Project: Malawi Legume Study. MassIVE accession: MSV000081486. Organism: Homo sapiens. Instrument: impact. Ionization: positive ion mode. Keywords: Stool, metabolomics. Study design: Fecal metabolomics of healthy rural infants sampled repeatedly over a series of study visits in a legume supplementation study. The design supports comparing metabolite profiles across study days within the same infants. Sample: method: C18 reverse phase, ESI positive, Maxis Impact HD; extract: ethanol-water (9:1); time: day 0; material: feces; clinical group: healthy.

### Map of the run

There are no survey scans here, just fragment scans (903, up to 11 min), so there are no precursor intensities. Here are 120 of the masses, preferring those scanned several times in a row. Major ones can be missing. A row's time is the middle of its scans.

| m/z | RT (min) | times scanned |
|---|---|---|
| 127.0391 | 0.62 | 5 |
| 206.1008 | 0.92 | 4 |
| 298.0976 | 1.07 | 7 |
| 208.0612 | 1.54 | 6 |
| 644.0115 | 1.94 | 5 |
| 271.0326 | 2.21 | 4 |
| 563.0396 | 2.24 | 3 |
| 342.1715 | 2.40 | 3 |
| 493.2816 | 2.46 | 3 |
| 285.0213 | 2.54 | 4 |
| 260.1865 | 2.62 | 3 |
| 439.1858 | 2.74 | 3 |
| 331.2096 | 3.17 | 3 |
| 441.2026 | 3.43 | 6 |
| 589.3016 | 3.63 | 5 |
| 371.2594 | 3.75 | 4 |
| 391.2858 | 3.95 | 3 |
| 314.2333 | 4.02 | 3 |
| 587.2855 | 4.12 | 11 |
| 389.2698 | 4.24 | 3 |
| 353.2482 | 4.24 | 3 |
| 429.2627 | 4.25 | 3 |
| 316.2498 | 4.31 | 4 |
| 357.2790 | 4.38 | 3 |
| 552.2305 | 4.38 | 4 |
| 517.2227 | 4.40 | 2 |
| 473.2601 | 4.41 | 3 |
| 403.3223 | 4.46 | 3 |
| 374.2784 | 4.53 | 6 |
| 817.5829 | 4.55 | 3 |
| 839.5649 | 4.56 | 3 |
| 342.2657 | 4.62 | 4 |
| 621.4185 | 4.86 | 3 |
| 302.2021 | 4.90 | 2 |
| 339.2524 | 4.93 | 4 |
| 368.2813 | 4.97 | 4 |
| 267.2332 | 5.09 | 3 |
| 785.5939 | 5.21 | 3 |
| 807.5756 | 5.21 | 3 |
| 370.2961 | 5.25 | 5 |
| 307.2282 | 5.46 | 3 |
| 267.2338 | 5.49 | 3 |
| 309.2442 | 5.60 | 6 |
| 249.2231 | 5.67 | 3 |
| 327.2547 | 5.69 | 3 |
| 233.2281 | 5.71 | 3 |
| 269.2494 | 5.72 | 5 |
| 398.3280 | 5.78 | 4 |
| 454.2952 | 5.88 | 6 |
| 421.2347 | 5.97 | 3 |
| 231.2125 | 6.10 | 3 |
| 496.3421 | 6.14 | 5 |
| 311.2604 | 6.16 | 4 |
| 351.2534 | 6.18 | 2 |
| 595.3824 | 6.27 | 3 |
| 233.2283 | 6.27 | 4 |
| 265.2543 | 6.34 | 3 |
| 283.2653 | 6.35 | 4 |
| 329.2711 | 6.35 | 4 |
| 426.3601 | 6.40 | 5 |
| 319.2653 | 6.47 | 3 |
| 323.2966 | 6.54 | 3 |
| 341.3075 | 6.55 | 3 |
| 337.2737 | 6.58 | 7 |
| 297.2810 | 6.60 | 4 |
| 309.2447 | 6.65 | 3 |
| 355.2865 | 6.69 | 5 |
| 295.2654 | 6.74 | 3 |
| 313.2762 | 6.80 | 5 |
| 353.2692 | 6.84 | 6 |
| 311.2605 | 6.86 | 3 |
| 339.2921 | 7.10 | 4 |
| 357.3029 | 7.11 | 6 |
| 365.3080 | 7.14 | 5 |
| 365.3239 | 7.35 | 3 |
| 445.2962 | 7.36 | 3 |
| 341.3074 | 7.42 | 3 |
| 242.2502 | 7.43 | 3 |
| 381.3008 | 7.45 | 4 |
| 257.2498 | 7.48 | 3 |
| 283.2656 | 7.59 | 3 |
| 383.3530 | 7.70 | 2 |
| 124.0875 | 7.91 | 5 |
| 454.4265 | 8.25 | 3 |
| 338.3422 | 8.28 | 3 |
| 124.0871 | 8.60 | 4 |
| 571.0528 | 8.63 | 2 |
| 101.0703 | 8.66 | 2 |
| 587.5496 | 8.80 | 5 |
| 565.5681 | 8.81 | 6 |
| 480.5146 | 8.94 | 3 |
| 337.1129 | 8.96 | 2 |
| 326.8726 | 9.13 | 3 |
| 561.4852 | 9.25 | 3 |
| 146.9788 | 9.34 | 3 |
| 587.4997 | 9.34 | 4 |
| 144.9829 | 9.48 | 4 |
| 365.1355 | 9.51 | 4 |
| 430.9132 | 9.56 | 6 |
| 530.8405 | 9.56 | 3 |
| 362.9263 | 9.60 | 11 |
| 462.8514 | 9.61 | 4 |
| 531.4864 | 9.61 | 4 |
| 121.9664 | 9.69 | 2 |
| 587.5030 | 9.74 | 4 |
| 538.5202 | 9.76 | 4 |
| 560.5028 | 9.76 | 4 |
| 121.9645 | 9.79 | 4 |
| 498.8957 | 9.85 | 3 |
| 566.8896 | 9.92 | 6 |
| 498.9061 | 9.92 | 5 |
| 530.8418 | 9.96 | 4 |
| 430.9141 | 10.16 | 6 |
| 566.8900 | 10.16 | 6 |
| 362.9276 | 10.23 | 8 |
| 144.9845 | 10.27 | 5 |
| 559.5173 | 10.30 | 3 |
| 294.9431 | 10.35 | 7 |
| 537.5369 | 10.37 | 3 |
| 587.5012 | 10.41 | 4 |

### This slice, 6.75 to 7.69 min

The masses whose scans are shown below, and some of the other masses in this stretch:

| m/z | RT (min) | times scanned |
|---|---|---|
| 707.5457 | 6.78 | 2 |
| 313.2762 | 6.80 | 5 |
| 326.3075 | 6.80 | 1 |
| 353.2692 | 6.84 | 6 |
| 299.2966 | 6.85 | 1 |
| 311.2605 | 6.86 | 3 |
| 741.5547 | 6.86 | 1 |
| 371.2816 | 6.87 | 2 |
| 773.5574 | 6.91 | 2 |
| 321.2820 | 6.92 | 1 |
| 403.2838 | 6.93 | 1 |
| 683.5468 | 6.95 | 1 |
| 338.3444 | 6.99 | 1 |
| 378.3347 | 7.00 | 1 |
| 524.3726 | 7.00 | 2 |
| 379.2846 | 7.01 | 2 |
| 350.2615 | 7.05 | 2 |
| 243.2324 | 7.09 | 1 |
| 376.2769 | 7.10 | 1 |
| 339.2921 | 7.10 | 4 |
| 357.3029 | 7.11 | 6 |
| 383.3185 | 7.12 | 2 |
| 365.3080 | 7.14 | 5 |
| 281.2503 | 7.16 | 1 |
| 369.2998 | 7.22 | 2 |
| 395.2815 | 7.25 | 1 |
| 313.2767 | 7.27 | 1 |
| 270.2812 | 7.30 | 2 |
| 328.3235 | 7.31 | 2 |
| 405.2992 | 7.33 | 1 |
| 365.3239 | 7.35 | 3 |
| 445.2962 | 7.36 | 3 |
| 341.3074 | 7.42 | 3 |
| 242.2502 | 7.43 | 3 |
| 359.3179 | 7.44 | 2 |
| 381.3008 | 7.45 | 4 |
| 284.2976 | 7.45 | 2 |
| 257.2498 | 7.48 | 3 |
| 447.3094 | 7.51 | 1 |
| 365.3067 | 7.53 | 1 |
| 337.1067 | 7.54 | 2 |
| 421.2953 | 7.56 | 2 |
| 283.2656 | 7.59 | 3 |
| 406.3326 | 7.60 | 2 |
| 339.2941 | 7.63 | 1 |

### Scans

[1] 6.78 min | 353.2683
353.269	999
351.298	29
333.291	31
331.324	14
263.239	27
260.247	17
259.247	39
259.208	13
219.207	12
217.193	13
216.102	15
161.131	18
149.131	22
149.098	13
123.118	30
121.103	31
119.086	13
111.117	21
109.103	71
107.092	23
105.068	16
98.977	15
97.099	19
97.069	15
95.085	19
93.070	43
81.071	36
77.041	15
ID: Best ion formula, uncertain: C21H37O4+. This scan alone may not settle the call.

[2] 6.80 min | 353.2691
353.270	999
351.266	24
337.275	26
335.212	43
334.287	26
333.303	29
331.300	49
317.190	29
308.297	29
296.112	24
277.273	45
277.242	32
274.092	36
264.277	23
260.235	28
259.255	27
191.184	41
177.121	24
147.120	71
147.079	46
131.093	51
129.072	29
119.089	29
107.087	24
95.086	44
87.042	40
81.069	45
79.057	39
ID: Ion formula C21H37O4+; adduct and structure open. This scan alone may not settle the call.

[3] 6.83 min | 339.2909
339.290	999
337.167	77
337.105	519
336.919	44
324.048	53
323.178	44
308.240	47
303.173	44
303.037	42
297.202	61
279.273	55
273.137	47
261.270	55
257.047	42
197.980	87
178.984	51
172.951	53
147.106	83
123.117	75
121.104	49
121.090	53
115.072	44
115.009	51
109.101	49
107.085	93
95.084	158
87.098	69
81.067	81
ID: Best ion formula, uncertain: C21H39O3+. This scan alone may not settle the call.

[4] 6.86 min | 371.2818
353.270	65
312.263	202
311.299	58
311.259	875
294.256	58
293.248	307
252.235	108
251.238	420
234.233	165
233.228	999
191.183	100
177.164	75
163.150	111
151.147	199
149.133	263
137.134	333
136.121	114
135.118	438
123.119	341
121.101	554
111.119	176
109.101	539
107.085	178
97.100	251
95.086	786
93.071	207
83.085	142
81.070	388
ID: Ion C21H39O5+, likely [M+H]+ of C21H38O5; structure open. Class: Fatty Acyls.
Assigned peaks:
  81.070 C6H9+
  83.085 C6H11+
  93.071 C7H9+
  95.086 C7H11+
  97.100 C7H13+
  107.085 C8H11+
  109.101 C8H13+
  121.101 C9H13+
  135.118 C10H15+
  137.134 C10H17+
  149.133 C11H17+
  177.164 C13H21+
  233.228 C17H29+
  251.238 C17H31O+
  293.248 C19H33O2+ (loss of C2H6O3)
  311.259 C19H35O3+ (loss of C2H4O2)
  353.270 C21H37O4+ (loss of H2O)

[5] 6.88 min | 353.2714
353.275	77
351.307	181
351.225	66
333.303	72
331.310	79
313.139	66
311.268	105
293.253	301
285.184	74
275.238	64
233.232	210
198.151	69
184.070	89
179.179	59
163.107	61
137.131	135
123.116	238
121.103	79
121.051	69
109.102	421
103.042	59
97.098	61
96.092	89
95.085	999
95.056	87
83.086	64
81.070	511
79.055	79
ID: Elutes with scan 4, and the two masses fit one molecule, C21H38O5, as [M+H]+ there and [M+H-H2O]+ here. The ion is then C21H37O4+.
Assigned peaks:
  79.055 C6H7+
  81.070 C6H9+
  83.086 C6H11+
  95.085 C7H11+
  109.102 C8H13+
  121.051 C4H9O4+
  123.116 C9H15+
  179.179 C13H23+
  275.238 C19H31O+ (loss of C2H6O3)

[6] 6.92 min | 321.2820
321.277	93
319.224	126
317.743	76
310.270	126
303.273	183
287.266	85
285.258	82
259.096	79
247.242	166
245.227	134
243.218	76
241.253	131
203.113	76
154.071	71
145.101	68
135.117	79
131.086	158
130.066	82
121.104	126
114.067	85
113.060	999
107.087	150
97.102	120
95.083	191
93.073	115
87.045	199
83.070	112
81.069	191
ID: Precursor loses H2O to 303.273. Small ions: 97.102 C7H13+, 87.045 C4H7O2+.

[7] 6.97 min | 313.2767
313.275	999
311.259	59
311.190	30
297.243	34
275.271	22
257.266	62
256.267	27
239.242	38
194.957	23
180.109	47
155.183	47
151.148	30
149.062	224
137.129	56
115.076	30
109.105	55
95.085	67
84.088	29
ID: Best ion formula, uncertain: C19H37O3+. This scan alone may not settle the call.

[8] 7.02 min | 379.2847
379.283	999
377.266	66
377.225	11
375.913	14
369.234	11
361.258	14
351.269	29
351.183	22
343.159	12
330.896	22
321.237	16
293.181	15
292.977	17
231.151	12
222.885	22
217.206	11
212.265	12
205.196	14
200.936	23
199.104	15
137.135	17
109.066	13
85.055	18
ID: Best ion formula, uncertain: C23H39O4+. This scan alone may not settle the call.

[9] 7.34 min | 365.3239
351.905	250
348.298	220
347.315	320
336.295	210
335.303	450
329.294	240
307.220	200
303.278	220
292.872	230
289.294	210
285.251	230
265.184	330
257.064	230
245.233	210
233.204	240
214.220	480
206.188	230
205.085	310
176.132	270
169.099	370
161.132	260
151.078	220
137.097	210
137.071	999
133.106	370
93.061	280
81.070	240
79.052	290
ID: Precursor loses NH3 to 348.298. Small ions: 137.097 C9H13O+, 81.070 C6H9+.

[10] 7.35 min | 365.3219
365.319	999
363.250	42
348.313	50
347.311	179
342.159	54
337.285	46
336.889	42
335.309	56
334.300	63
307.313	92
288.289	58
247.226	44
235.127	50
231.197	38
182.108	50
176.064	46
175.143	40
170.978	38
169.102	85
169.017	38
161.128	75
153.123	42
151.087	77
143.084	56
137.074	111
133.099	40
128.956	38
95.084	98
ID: Precursor loses H2O to 347.311, CH2O to 335.309. Small ions: 169.102 C13H13+.

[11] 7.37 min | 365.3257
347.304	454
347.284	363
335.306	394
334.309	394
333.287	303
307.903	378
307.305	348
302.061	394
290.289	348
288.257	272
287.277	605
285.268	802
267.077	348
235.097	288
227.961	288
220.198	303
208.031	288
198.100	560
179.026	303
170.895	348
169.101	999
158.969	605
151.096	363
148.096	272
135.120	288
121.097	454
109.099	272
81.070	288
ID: Precursor loses C6H6 to 287.277. Small ions: 81.070 C6H9+.

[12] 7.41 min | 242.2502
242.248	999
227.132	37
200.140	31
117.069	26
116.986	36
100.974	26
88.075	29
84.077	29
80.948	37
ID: Best ion formula, uncertain: C15H32NO+. This scan alone may not settle the call.

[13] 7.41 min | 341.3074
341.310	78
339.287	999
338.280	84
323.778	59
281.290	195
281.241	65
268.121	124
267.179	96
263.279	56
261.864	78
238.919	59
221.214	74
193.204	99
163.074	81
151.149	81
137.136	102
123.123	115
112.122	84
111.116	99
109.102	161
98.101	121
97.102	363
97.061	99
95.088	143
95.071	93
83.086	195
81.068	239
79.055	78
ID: Ion formula C21H41O3+; adduct and structure open. This scan alone may not settle the call.

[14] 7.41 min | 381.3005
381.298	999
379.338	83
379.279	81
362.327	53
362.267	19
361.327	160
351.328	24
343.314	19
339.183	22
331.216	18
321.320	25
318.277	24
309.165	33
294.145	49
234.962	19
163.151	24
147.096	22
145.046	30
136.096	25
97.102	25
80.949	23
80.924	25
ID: Ion formula C21H42NaO4+; adduct and structure open. This ion alone may not settle the call.

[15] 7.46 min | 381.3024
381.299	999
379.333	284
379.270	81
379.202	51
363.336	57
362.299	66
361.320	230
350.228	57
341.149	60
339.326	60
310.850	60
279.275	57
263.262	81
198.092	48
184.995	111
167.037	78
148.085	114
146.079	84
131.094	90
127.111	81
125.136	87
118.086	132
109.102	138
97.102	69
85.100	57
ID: Small ions: 118.086 C5H12NO2+, 109.102 C8H13+, 97.102 C7H13+, 85.100 C6H13+.

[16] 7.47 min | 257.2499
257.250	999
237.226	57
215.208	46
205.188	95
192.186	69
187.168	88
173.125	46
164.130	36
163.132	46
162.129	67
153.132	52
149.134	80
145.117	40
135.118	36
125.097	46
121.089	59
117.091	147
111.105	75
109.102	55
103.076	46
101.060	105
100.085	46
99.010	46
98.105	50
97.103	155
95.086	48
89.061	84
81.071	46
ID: Small ions: 103.076 C5H11O2+, 89.061 C4H9O2+.

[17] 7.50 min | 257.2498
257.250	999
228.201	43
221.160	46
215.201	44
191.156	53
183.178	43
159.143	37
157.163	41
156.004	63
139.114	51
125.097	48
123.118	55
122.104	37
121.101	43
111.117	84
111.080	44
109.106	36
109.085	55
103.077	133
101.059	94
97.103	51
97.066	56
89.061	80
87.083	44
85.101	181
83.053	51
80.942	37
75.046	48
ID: Unknown.

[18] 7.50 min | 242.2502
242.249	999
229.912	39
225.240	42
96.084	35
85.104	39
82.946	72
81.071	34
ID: Best ion formula, uncertain: C15H32NO+. This scan alone may not settle the call.

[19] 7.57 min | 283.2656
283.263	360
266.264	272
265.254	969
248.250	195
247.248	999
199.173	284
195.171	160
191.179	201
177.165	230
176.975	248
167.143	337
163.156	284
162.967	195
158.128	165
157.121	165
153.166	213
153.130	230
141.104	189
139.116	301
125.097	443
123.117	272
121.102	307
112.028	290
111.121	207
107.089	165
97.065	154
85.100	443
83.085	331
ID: Best ion formula, uncertain: C18H35O2+. Some main peaks are unassigned, so the spectrum may be mixed.

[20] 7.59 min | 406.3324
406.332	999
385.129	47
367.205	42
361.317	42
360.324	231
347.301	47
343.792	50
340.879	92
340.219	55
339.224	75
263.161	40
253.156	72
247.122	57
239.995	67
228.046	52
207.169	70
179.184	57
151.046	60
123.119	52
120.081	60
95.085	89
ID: Best ion formula, uncertain: C25H44NO3+.

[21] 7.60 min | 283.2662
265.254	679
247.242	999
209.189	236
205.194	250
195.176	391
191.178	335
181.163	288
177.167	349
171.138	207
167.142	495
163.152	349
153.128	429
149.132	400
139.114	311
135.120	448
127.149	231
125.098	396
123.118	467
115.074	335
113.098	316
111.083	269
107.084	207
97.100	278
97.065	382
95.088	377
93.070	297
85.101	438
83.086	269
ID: Precursor loses H2O to 265.254. Small ions: 127.149 C9H19+, 123.118 C9H15+, 83.086 C6H11+.

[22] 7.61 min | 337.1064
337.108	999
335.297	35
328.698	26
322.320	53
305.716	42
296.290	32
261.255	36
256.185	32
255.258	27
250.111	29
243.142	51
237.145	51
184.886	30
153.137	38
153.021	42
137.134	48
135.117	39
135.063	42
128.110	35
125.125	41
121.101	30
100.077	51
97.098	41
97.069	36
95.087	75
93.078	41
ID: Best ion formula, uncertain: C18H18NaO5+. This ion alone may not settle the call.

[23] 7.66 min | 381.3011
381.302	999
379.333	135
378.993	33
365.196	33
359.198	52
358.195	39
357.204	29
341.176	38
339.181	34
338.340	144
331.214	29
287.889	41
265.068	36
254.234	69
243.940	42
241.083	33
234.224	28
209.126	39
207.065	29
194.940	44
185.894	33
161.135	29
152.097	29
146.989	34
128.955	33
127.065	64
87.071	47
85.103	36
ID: Best ion formula, uncertain: C23H41O4+. This scan alone may not settle the call.

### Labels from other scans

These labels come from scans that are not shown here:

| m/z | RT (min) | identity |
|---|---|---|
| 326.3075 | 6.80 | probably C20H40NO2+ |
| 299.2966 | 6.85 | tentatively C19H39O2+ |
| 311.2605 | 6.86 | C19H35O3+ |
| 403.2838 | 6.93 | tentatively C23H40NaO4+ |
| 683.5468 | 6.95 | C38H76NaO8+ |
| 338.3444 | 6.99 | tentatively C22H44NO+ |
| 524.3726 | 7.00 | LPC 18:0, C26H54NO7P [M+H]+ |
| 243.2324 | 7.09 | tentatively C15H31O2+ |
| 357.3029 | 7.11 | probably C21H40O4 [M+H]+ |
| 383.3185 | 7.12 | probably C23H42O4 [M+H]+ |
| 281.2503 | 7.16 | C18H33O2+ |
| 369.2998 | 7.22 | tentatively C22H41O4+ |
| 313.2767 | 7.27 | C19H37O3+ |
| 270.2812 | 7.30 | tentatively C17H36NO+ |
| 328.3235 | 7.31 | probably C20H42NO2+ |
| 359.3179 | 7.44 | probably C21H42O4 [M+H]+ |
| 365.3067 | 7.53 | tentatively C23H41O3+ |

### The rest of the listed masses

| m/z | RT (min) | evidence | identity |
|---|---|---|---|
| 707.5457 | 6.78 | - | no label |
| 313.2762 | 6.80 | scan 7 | tentatively C19H37O3+ |
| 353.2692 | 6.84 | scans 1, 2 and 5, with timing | probably [M+H-H2O]+ of the molecule that gives 371.2816 (C21H38O5) |
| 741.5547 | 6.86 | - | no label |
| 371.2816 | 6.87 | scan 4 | probably C21H38O5 [M+H]+ |
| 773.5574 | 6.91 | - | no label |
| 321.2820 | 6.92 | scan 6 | no label |
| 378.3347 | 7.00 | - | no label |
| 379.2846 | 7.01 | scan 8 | tentatively C23H39O4+ |
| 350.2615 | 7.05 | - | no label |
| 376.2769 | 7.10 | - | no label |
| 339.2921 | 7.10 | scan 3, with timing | probably [M+H-H2O]+ of the molecule that gives 357.3029 (C21H40O4) |
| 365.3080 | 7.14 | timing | probably [M+H-H2O]+ of the molecule that gives 383.3185 (C23H42O4) |
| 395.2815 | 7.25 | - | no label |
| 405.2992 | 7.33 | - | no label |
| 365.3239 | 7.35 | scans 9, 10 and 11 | no label |
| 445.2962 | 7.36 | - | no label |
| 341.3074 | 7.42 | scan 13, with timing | probably [M+H-H2O]+ of the molecule that gives 359.3179 (C21H42O4) |
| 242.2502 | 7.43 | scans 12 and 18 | tentatively C15H32NO+ |
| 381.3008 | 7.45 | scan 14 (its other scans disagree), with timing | probably [M+Na]+ of the molecule that gives 359.3179 (C21H42O4) |
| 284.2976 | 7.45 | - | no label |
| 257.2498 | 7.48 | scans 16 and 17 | no label |
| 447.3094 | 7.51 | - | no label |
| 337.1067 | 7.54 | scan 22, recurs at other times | tentatively C18H18NaO5+ (perhaps background, or a peak's tail) |
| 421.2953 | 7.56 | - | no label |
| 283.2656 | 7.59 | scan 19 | tentatively C18H35O2+ (the spectrum may be mixed) |
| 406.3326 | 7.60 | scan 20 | tentatively C25H44NO3+ |
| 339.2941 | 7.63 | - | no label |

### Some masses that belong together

- At 6.87 min, 2 masses probably come from one molecule, C21H38O5: 371.2816 [M+H]+ and 353.2692 [M+H-H2O]+.
- At 7.11 min, 2 masses probably come from one molecule, C21H40O4: 357.3029 [M+H]+ and 339.2921 [M+H-H2O]+.
- At 7.12 min, 2 masses probably come from one molecule, C23H42O4: 383.3185 [M+H]+ and 365.3080 [M+H-H2O]+.
- At 7.44 min, 3 masses probably come from one molecule, C21H42O4: 359.3179 [M+H]+, 381.3008 [M+Na]+ and 341.3074 [M+H-H2O]+.